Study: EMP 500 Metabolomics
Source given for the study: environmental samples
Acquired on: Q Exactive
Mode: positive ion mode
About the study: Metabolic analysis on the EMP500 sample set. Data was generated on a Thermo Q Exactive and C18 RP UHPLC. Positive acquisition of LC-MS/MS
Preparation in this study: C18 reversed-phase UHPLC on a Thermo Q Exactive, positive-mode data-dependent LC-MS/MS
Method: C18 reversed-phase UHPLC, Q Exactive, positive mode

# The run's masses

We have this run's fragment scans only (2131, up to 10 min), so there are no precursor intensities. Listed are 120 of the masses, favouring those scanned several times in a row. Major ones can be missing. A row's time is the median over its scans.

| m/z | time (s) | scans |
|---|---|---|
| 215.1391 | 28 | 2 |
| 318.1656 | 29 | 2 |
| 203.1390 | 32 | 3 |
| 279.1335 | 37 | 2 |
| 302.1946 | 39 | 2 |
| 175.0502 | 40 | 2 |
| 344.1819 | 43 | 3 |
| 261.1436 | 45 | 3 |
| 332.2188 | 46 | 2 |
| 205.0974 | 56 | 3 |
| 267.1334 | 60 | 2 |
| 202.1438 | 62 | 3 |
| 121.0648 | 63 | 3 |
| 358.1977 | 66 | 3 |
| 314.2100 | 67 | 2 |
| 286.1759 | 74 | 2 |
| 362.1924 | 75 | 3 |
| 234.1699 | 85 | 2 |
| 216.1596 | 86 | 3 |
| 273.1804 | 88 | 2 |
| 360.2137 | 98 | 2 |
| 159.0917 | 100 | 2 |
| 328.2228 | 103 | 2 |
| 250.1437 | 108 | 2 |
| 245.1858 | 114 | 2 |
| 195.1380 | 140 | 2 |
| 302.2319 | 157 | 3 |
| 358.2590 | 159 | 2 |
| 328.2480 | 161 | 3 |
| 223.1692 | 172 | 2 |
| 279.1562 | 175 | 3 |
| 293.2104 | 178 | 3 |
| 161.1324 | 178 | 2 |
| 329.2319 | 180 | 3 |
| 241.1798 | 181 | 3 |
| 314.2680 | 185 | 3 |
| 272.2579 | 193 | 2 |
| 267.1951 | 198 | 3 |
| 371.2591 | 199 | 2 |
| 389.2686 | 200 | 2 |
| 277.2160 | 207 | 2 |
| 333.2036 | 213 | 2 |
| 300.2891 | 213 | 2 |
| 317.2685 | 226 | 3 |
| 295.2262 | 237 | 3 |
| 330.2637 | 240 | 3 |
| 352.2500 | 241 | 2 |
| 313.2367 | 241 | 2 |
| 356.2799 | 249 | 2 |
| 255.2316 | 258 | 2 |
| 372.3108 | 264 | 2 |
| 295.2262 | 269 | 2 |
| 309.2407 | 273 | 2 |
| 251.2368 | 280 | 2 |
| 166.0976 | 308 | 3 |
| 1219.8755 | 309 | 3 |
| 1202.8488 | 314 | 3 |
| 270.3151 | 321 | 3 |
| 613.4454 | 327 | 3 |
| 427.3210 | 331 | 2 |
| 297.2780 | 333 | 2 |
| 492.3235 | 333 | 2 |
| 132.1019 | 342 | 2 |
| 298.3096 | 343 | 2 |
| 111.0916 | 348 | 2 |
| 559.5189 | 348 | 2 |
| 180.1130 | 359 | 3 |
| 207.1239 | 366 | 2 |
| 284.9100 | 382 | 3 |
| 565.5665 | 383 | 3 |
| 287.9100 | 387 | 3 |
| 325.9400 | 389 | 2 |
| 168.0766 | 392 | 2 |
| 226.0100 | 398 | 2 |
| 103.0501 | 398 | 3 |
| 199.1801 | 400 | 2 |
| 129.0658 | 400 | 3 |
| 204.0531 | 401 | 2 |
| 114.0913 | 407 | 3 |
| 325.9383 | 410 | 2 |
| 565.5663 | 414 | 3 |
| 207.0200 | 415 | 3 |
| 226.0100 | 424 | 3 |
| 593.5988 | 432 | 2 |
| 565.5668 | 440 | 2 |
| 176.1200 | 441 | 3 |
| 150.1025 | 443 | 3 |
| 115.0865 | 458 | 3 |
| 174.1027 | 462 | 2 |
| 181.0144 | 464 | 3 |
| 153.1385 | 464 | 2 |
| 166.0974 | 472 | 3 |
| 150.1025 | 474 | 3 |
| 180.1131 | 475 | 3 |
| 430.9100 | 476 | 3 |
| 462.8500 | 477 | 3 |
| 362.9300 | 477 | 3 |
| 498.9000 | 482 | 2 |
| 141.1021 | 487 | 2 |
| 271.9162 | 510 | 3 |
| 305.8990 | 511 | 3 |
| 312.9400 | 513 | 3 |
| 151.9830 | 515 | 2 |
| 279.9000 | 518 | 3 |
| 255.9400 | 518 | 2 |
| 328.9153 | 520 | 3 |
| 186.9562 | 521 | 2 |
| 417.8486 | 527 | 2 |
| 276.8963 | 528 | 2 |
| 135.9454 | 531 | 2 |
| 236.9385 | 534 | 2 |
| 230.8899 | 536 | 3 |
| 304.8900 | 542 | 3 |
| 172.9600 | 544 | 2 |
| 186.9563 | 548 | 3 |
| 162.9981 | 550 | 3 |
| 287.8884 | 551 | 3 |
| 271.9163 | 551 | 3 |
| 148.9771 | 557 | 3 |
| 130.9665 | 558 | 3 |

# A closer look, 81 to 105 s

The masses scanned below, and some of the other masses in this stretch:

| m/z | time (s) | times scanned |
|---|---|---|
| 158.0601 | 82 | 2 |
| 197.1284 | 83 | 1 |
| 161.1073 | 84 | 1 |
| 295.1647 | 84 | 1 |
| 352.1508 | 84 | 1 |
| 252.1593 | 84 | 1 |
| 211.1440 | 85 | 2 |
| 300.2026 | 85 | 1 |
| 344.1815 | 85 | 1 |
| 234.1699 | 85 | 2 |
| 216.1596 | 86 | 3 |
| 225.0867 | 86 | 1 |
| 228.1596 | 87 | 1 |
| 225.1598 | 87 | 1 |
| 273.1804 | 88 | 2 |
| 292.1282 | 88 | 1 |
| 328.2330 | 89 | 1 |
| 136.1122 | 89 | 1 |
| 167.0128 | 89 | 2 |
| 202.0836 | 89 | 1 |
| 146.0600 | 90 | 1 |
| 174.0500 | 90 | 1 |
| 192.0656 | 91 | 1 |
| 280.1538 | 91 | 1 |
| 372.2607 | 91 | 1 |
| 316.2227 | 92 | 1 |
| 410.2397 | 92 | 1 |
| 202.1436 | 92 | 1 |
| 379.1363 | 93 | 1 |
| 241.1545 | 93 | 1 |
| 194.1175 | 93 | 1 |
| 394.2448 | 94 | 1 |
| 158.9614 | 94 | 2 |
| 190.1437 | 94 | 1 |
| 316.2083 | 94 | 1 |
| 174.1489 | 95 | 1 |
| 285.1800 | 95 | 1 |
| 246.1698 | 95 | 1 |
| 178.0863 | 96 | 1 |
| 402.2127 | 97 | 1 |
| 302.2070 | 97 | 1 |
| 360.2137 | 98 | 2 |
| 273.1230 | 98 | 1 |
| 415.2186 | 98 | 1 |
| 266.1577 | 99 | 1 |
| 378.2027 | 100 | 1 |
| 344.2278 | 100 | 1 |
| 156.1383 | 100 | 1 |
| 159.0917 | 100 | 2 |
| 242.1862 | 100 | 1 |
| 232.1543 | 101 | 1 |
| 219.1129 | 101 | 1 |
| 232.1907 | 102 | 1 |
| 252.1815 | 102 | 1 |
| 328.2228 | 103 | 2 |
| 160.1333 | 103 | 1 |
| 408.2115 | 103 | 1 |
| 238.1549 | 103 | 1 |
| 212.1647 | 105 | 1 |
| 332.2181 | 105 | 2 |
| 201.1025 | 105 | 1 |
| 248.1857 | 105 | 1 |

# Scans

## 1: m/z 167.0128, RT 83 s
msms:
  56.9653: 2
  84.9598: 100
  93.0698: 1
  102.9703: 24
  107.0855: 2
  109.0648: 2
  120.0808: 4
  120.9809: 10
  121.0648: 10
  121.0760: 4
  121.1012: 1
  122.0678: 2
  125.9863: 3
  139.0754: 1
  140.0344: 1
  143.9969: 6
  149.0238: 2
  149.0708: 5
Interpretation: Likely inorganic or metal-containing ion. (p = 0.80)

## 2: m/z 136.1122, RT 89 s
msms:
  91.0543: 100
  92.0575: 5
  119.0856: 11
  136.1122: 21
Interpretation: Composition C9H14N+; not identified further. (p = 1.00). Class: Benzene and substituted derivatives.
Peaks: 91.0543 C7H7+ loss of C2H7N | 119.0856 C9H11+ loss of NH3 | 136.1122 precursor

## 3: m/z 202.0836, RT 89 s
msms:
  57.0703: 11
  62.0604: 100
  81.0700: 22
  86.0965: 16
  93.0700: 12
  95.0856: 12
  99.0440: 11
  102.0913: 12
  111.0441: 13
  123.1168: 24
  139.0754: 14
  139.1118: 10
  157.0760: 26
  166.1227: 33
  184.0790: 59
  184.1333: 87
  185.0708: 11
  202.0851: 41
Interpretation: Composition C10H13NNaO2+; not identified further. Another ion of the same compound would help confirm this.

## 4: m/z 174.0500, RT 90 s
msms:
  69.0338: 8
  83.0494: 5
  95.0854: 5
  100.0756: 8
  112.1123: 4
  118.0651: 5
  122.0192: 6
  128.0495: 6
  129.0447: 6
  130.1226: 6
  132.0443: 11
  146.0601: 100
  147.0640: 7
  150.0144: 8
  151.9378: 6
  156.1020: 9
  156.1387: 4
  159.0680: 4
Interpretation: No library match. No confident formula.

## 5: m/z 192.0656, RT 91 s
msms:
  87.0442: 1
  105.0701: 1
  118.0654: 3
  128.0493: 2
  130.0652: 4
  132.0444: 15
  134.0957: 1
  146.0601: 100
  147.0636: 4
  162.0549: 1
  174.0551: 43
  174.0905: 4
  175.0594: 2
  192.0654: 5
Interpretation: Likely (2-oxo-2,3-dihydro-1H-indol-3-yl)acetic acid, O=C(O)CC1C(O)=Nc2ccccc21 (C10H9NO3, [M+H]+). (p = 0.78).
Structure candidates for C10H9NO3 [M+H]+, most likely first: 78% (2-oxo-2,3-dihydro-1H-indol-3-yl)acetic acid, O=C(O)CC1C(O)=Nc2ccccc21 | 3% 4-hydroxy-1,2-dihydroquinoline-2-carboxylic acid, O=C(O)C1C=C(O)c2ccccc2N1 | 19% not listed
Peaks: 132.0444 C8H6NO+ (*C1C(O)=Nc2ccccc21) | 146.0601 C9H8NO+ loss of CH2O2 | 174.0551 C10H8NO2+ loss of H2O | 192.0654 precursor

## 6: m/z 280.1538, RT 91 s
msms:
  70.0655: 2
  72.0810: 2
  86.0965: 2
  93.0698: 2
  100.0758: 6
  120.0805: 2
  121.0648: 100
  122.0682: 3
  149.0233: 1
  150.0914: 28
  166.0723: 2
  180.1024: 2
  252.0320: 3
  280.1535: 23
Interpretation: Best ion formula, uncertain: C15H22NO4+. A better scan would help confirm this. (p = 0.73).
Peaks: 100.0758 C5H10NO+ | 121.0648 C8H9O+ | 150.0914 C9H12NO+ | 280.1535 precursor

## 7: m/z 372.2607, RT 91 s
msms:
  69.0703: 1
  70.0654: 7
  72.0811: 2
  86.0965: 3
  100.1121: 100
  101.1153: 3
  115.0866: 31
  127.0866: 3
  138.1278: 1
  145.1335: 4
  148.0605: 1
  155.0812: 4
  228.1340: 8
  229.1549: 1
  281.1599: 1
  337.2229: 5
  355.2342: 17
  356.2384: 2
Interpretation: Best ion formula, uncertain: C17H34N5O4+. (p = 0.80). Class: Carboxylic acids and derivatives.
Peaks: 70.0654 C4H8N+ | 100.1121 C6H14N+ | 115.0866 C5H11N2O+ | 145.1335 C7H17N2O+ | 228.1340 C10H18N3O3+ | 337.2229 C17H29N4O3+ loss of H2O + NH3 | 355.2342 C17H31N4O4+ loss of NH3

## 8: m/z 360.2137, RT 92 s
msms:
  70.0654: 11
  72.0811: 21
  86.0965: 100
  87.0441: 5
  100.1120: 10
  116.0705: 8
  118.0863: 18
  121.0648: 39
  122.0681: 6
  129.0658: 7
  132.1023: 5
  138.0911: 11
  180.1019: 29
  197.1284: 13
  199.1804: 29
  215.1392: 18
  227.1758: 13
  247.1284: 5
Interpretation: Best ion formula, uncertain: C16H30N3O6+. (p = 0.55).
Structure candidates for C16H29N3O6 [M+H]+, most likely first: 19% Leu-Glu-Val, CC(C)CC(N)C(=O)NC(CCC(=O)O)C(=O)NC(C(=O)O)C(C)C | 6% Ile-Glu-Val, CCC(C)C(N)C(=O)NC(CCC(=O)O)C(=O)NC(C(=O)O)C(C)C | 5% Leu-Leu-Asp, CC(C)CC(N)C(=O)NC(CC(C)C)C(=O)NC(CC(=O)O)C(=O)O | 4% Glu-Ile-Val, CCC(C)C(NC(=O)C(N)CCC(=O)O)C(=O)NC(C(=O)O)C(C)C | 3% Ile-Ile-Asp, CCC(C)C(N)C(=O)NC(C(=O)NC(CC(=O)O)C(=O)O)C(C)CC | 63% not listed
Peaks: 70.0654 C4H8N+ | 72.0811 C4H10N+ | 86.0965 C5H12N+ | 87.0441 C4H7O2+ | 100.1120 C6H14N+ | 116.0705 C5H10NO2+ | 118.0863 C5H12NO2+ | 121.0648 C8H9O+ | 129.0658 C5H9N2O2+ | 132.1023 C6H14NO2+ | 138.0911 C8H12NO+ | 180.1019 C10H14NO2+ | 197.1284 C10H17N2O2+ | 199.1804 C11H23N2O+ | 215.1392 C10H19N2O3+ | 227.1758 C12H23N2O2+ | 247.1284 C10H19N2O5+

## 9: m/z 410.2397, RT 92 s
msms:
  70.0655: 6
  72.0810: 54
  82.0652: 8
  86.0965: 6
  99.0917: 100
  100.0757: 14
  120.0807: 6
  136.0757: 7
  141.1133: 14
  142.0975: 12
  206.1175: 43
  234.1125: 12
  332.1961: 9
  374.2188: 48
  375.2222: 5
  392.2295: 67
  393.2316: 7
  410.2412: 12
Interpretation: Best ion formula, uncertain: C19H32N5O5+. (p = 0.55).
Peaks: 70.0655 C4H8N+ | 72.0810 C4H10N+ | 82.0652 C5H8N+ | 86.0965 C5H12N+ | 99.0917 C5H11N2+ | 100.0757 C5H10NO+ | 120.0807 C8H10N+ | 136.0757 C8H10NO+ | 141.1133 C6H13N4+ | 142.0975 C6H12N3O+ | 206.1175 C12H16NO2+ | 234.1125 C13H16NO3+ | 332.1961 C18H26N3O3+ loss of CH6N2O2 | 374.2188 C19H28N5O3+ loss of 2 H2O | 392.2295 C19H30N5O4+ loss of H2O | 410.2412 precursor

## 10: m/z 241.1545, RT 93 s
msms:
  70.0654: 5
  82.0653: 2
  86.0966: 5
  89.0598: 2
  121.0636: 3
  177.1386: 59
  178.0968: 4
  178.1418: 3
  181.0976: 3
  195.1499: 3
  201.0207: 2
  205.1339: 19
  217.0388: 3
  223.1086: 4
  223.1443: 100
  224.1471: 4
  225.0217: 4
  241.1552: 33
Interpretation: Composition C12H21N2O3+; not identified further. (p = 0.99).
Peaks: 70.0654 C4H8N+ | 86.0966 C5H12N+ | 177.1386 C11H17N2+ loss of CH2O2 + H2O | 205.1339 C12H17N2O+ loss of 2 H2O | 223.1443 C12H19N2O2+ loss of H2O | 241.1552 precursor

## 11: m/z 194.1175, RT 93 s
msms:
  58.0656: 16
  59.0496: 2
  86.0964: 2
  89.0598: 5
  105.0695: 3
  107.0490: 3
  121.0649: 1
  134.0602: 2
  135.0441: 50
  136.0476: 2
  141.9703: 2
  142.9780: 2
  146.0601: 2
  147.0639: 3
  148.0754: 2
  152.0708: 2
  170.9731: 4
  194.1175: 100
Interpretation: C11H16NO2+; most likely C11H16NO2 as [M]+. No structure assigned. (p = 0.83).
Structure candidates for C11H16NO2 [M]+, most likely first: 56% (4-carboxyphenyl)methyl-trimethylazanium, C[N+](C)(C)Cc1ccc(C(=O)O)cc1 | 6% (3-carboxyphenyl)methyl-trimethylazanium, C[N+](C)(C)Cc1cccc(C(=O)O)c1 | 38% not listed
Peaks: 58.0656 C3H8N+ | 105.0695 C8H9+ loss of C3H7NO2 | 107.0490 C7H7O+ loss of C4H9NO | 135.0441 C8H7O2+ loss of C3H9N | 148.0754 C9H10NO+ loss of C2H6O | 194.1175 precursor

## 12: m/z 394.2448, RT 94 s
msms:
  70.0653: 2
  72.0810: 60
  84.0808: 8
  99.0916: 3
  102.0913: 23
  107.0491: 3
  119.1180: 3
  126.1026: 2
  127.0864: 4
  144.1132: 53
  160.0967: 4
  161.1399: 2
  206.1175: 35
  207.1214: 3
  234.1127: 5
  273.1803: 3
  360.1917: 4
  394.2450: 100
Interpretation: Level 4: C19H31N5O4 | [M+H]+.
Peaks: 70.0653 C4H8N+ | 72.0810 C4H10N+ | 84.0808 C5H10N+ | 99.0916 C5H11N2+ | 102.0913 C5H12NO+ | 107.0491 C7H7O+ | 119.1180 C5H15N2O+ | 127.0864 C6H11N2O+ | 144.1132 C6H14N3O+ | 160.0967 C7H14NO3+ | 206.1175 C12H16NO2+ | 234.1127 C13H16NO3+ | 273.1803 C13H25N2O4+ | 394.2450 precursor

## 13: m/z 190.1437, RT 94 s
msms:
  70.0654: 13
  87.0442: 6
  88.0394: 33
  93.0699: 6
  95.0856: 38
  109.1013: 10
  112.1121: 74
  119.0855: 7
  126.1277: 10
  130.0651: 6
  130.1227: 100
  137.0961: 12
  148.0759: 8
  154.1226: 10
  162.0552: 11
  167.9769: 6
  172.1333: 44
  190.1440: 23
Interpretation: C9H20NO3+; most likely C9H19NO3 as [M+H]+. No structure assigned. (p = 0.97). Class: Carboxylic acids and derivatives.
Structure candidates for C9H19NO3 [M+H]+, most likely first: 19% CCCCCC(O)C(N)CC(=O)O (in silico) | 3% CCCCC(O)CC(N)CC(=O)O (in silico) | 78% not listed
Peaks: 70.0654 C4H8N+ | 87.0442 C4H7O2+ | 88.0394 C3H6NO2+ | 93.0699 C7H9+ | 95.0856 C7H11+ | 109.1013 C8H13+ | 112.1121 C7H14N+ loss of C2H6O3 | 119.0855 C9H11+ | 126.1277 C8H16N+ loss of CH2O2 + H2O | 130.1227 C7H16NO+ loss of C2H4O2 | 137.0961 C9H13O+ loss of 2 H2O + NH3 | 154.1226 C9H16NO+ loss of 2 H2O | 172.1333 C9H18NO2+ loss of H2O | 190.1440 precursor

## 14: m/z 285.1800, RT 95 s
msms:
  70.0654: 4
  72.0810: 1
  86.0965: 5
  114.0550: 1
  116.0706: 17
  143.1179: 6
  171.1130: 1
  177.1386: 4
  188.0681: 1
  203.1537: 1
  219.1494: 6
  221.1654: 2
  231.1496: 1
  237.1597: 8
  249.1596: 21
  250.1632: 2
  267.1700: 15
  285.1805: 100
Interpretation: Best ion formula, uncertain: C14H25N2O4+. (p = 0.82).
Peaks: 70.0654 C4H8N+ | 72.0810 C4H10N+ | 86.0965 C5H12N+ | 114.0550 C5H8NO2+ | 116.0706 C5H10NO2+ | 143.1179 C7H15N2O+ | 171.1130 C8H15N2O2+ | 177.1386 C11H17N2+ | 203.1537 C13H19N2+ | 219.1494 C13H19N2O+ | 221.1654 C13H21N2O+ loss of CH2O2 + H2O | 231.1496 C14H19N2O+ loss of 3 H2O | 237.1597 C13H21N2O2+ loss of CH4O2 | 249.1596 C14H21N2O2+ loss of 2 H2O | 267.1700 C14H23N2O3+ loss of H2O | 285.1805 precursor

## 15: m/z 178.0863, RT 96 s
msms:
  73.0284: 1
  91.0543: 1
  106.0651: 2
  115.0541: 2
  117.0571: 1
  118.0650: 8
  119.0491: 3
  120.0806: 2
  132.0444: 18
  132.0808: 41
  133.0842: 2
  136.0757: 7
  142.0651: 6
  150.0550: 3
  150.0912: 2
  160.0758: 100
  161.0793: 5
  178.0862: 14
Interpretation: C10H12NO2+; most likely C10H11NO2 as [M+H]+. No structure assigned. (p = 0.90).
Structure candidates for C10H11NO2 [M+H]+, most likely first: 9% 3-(2-hydroxyethyl)-1,3-dihydroindol-2-one, O=C1Nc2ccccc2C1CCO | 8% 3-hydroxy-1,3,4,5-tetrahydro-1-benzazepin-2-one, O=C1Nc2ccccc2CCC1O | 4% 3a-Hydroxyfuroindoline, OC12CCOC1Nc1ccccc12 | 3% CC1c2ccccc2NC(=O)C1O (in silico) | 76% not listed
Peaks: 118.0650 C8H8N+ loss of C2H4O2 | 132.0444 C8H6NO+ loss of C2H6O | 132.0808 C9H10N+ loss of CH2O2 | 136.0757 C8H10NO+ loss of C2H2O | 142.0651 C10H8N+ loss of 2 H2O | 160.0758 C10H10NO+ loss of H2O | 178.0862 precursor

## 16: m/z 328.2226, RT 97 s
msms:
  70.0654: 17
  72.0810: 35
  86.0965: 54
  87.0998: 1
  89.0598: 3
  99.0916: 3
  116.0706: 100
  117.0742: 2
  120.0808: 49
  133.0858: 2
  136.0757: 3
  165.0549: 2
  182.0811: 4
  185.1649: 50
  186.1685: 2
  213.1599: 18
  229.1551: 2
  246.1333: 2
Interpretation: C16H30N3O4+; most likely C16H29N3O4 as [M+H]+. No structure assigned. (p = 0.98). Class: Carboxylic acids and derivatives.
Structure candidates for C16H29N3O4 [M+H]+, most likely first: 10% Ile-Val-Pro, CCC(C)C(N)C(=O)NC(C(=O)N1CCCC1C(=O)O)C(C)C | 8% Val-Ile-Pro, CCC(C)C(NC(=O)C(N)C(C)C)C(=O)N1CCCC1C(=O)O | 6% Leu-Val-Pro, CC(C)CC(N)C(=O)NC(C(=O)N1CCCC1C(=O)O)C(C)C | 4% Val-Leu-Pro, CC(C)CC(NC(=O)C(N)C(C)C)C(=O)N1CCCC1C(=O)O | 72% not listed
Peaks: 70.0654 C4H8N+ | 72.0810 C4H10N+ | 86.0965 C5H12N+ | 116.0706 C5H10NO2+ | 120.0808 C8H10N+ | 185.1649 C10H21N2O+ | 213.1599 C11H21N2O2+

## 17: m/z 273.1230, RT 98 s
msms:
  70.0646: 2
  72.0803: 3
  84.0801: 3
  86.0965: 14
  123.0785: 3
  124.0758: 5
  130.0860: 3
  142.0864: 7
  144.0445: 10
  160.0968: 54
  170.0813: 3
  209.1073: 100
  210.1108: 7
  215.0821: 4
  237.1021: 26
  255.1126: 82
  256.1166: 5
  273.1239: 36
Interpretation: C15H17N2O3+; most likely C15H16N2O3 as [M+H]+. No structure assigned. (p = 0.74).
Peaks: 86.0965 C5H12N+ | 124.0758 C7H10NO+ | 142.0864 C7H12NO2+ | 144.0445 C9H6NO+ | 209.1073 C14H13N2+ loss of CH2O2 + H2O | 215.0821 C12H11N2O2+ loss of C3H6O | 237.1021 C15H13N2O+ loss of 2 H2O | 255.1126 C15H15N2O2+ loss of H2O | 273.1239 precursor

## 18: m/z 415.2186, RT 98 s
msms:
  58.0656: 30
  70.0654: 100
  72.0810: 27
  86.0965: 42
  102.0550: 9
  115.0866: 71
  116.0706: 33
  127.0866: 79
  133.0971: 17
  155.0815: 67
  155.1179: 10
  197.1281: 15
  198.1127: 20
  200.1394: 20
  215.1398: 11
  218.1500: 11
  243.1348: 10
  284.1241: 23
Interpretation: C18H31N4O7+; most likely C18H30N4O7 as [M+H]+. No structure assigned. (p = 0.98).
Structure candidates for C18H30N4O7 [M+H]+, most likely first: 8% CCC(C)C(NC(=O)C(CCC(=O)O)NC(=O)C1CCCN1C(=O)CN)C(=O)O (in silico) | 7% CC(C)CC(NC(=O)C(CCC(=O)O)NC(=O)C1CCCN1C(=O)CN)C(=O)O (in silico) | 85% not listed
Peaks: 58.0656 C3H8N+ | 70.0654 C4H8N+ | 72.0810 C4H10N+ | 86.0965 C5H12N+ | 102.0550 C4H8NO2+ | 115.0866 C5H11N2O+ | 116.0706 C5H10NO2+ | 127.0866 C6H11N2O+ | 133.0971 C5H13N2O2+ | 155.0815 C7H11N2O2+ | 155.1179 C8H15N2O+ | 197.1281 C10H17N2O2+ | 198.1127 C10H16NO3+ | 200.1394 C9H18N3O2+ | 215.1398 C10H19N2O3+ | 218.1500 C9H20N3O3+ | 243.1348 C11H19N2O4+ | 284.1241 C12H18N3O5+

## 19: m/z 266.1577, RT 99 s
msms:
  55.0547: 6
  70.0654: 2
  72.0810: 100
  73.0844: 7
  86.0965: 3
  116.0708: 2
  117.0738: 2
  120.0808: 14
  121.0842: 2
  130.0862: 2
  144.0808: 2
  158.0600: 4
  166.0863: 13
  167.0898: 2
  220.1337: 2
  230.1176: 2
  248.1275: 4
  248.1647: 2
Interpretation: [M+H]+ of C14H20N2O3; a weak lead is Valylphenylalanine, CC(C)C(N)C(=O)NC(Cc1ccccc1)C(=O)O or something close to it. (p = 0.70) Class: Carboxylic acids and derivatives. The selected precursor is its M+1 isotope peak.

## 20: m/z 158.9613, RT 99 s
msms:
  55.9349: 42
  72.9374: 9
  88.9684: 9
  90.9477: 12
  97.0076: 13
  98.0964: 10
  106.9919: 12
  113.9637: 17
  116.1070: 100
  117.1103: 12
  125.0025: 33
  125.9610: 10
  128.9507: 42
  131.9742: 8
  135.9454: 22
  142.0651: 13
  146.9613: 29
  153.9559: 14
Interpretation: Likely salt cluster ion. (p = 0.80)

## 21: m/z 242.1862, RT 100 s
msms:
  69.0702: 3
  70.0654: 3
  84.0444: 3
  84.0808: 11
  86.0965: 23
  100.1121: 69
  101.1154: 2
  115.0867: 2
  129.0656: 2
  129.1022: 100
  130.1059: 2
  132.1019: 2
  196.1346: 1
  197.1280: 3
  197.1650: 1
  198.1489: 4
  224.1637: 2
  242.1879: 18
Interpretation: Composition C12H24N3O2+; not identified further. (p = 0.98). Class: Carboxylic acids and derivatives.
Structure candidates, most likely first: 9% isoleucyl-lysine, CCC(C)C(N)C(=O)NC(CCCCN)C(=O)O as [M+H-H2O]+ | 8% 3-(4-aminobutyl)-6-(2-methylpropyl)piperazine-2,5-dione, CC(C)CC1NC(=O)C(CCCCN)NC1=O as [M+H]+ | 83% not listed
Peaks: 84.0808 C5H10N+ | 86.0965 C5H12N+ | 100.1121 C6H14N+ | 129.1022 C6H13N2O+ | 242.1879 precursor

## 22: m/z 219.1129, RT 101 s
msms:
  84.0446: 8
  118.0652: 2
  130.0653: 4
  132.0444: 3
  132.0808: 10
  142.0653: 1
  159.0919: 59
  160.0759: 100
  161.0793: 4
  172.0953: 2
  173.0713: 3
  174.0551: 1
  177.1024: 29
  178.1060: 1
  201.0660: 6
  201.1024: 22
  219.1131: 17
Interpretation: C12H15N2O2+; most likely C12H14N2O2 as [M+H]+. No structure assigned. (p = 0.99).
Structure candidates for C12H14N2O2 [M+H]+, most likely first: 11% N-Acetylserotonin, CC(=O)NCCc1c[nH]c2ccc(O)cc12 | 3% 3a-acetoxyl-1,2,3,3a,8,8a-hexahydropyrrolo-[2,3-b]indol, CC(=O)OC12CCNC1Nc1ccccc12 | 86% not listed
Peaks: 84.0446 C4H6NO+ | 132.0808 C9H10N+ loss of C3H5NO2 | 159.0919 C10H11N2+ loss of C2H4O2 | 160.0759 C10H10NO+ loss of C2H5NO | 177.1024 C10H13N2O+ loss of C2H2O | 201.1024 C12H13N2O+ loss of H2O | 219.1131 precursor

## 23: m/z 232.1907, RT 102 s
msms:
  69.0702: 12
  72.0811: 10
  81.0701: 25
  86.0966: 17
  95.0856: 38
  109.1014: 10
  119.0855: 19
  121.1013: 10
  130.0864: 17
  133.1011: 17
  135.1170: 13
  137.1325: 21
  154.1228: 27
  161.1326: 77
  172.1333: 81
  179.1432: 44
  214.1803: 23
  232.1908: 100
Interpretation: Composition C12H26NO3+; not identified further. (p = 0.97).
Peaks: 69.0702 C5H9+ | 72.0811 C4H10N+ | 81.0701 C6H9+ | 86.0966 C5H12N+ | 95.0856 C7H11+ | 109.1014 C8H13+ | 119.0855 C9H11+ | 121.1013 C9H13+ | 130.0864 C6H12NO2+ | 133.1011 C10H13+ | 135.1170 C10H15+ | 137.1325 C10H17+ | 154.1228 C9H16NO+ | 161.1326 C12H17+ | 172.1333 C9H18NO2+ loss of C3H8O | 179.1432 C12H19O+ loss of 2 H2O + NH3 | 214.1803 C12H24NO2+ loss of H2O | 232.1908 precursor

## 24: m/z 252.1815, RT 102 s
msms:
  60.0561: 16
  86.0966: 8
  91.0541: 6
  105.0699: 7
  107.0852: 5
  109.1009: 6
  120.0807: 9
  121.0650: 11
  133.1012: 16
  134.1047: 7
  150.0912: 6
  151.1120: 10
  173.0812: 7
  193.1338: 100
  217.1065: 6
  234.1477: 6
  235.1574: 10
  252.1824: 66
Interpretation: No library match. No confident formula. Fragments with one fitting formula: 86.0966 C5H12N+.

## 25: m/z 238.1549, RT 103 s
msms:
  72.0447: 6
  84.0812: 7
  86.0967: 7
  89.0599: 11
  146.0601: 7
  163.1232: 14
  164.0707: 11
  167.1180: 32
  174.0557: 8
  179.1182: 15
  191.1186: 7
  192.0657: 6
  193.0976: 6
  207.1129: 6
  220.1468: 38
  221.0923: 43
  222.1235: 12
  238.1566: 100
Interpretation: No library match. No confident formula. Losses from the precursor: CH5N to 207.1129, C2H7N to 193.0976, C2H5NO2 to 163.1232. Fragments with one fitting formula: 163.1232 C10H15N2+, 89.0599 C4H9O2+, 86.0967 C5H12N+, 84.0812 C5H10N+, 72.0447 C3H6NO+. Possible markers: 89.0599 (polyethylene glycol unit), 86.0967 (leucine or isoleucine immonium), 84.0812 (lysine or pipecolate immonium).

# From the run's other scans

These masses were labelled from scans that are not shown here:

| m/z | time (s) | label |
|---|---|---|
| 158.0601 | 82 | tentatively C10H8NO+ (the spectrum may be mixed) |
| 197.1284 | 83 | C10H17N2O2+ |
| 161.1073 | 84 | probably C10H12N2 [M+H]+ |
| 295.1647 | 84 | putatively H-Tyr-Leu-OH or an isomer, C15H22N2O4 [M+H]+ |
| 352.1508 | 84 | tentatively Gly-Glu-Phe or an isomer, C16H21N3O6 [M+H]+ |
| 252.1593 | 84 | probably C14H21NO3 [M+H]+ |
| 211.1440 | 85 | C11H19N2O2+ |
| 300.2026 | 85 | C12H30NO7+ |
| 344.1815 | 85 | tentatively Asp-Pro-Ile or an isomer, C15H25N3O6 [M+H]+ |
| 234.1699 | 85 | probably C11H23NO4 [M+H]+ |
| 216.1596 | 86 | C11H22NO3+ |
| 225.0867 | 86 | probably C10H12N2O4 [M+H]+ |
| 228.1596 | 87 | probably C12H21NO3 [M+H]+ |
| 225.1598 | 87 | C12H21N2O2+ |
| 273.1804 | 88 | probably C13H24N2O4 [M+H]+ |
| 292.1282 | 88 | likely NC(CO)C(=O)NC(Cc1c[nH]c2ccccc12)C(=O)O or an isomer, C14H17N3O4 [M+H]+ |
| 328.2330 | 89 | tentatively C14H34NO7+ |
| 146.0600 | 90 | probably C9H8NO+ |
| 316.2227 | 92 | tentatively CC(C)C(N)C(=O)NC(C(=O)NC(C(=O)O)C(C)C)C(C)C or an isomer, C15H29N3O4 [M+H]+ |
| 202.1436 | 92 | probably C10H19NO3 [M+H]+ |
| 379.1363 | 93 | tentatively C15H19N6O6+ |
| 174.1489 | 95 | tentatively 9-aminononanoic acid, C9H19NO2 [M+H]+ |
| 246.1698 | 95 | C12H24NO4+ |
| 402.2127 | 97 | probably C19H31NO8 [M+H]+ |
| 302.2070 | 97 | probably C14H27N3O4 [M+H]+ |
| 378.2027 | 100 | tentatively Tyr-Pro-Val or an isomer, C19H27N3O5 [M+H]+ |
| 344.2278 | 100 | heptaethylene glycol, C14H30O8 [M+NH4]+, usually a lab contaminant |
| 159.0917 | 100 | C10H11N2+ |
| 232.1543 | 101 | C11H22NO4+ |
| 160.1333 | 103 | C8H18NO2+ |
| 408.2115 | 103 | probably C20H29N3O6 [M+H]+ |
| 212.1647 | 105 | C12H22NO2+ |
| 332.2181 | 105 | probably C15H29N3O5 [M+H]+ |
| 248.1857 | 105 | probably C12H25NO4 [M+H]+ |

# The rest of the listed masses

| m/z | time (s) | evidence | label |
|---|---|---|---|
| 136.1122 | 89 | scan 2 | C9H14N+ |
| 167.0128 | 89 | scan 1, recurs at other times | probably an inorganic or metal-containing ion (perhaps background, or a peak's tail) |
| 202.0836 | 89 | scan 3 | probably C10H13NNaO2+ |
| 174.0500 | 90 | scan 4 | unassigned |
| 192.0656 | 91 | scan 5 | likely (2-oxo-2,3-dihydro-1H-indol-3-yl)acetic acid, C10H9NO3 [M+H]+ |
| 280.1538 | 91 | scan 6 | tentatively C15H22NO4+ |
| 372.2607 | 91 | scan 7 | tentatively C17H34N5O4+ |
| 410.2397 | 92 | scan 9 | tentatively C19H32N5O5+ |
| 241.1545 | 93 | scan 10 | C12H21N2O3+ |
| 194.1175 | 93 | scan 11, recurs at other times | probably C11H16NO2 [M]+ (perhaps background, or a peak's tail) |
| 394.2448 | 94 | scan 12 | probably C19H31N5O4 [M+H]+ |
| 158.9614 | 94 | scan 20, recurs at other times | probably a salt cluster ion (perhaps background, or a peak's tail) |
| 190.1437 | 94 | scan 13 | probably C9H19NO3 [M+H]+ |
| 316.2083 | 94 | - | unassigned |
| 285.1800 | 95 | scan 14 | tentatively C14H25N2O4+ |
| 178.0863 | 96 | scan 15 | probably C10H11NO2 [M+H]+ |
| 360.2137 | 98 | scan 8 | tentatively C16H30N3O6+ |
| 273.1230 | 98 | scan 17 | probably C15H16N2O3 [M+H]+ |
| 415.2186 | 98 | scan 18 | probably C18H30N4O7 [M+H]+ |
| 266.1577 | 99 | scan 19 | perhaps an isotope peak of C14H21N2O3+ |
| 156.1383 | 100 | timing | probably [M+H-H2O]+ of the molecule that gives 174.1489 (tentatively 9-aminononanoic acid) |
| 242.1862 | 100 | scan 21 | C12H24N3O2+ |
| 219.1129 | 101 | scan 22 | probably C12H14N2O2 [M+H]+ |
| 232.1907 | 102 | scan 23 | C12H26NO3+ |
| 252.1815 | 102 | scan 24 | unassigned |
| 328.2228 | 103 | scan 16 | probably C16H29N3O4 [M+H]+ |
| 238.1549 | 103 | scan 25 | unassigned |
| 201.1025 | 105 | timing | probably [M+H-H2O]+ of the molecule that gives 219.1129 (C12H14N2O2) |

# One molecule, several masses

- At 95 s, 2 masses probably come from one molecule, tentatively 9-aminononanoic acid (C9H19NO2): 174.1489 [M+H]+ and 156.1383 [M+H-H2O]+.
- At 101 s, 2 masses probably come from one molecule, C12H14N2O2: 219.1129 [M+H]+ and 201.1025 [M+H-H2O]+.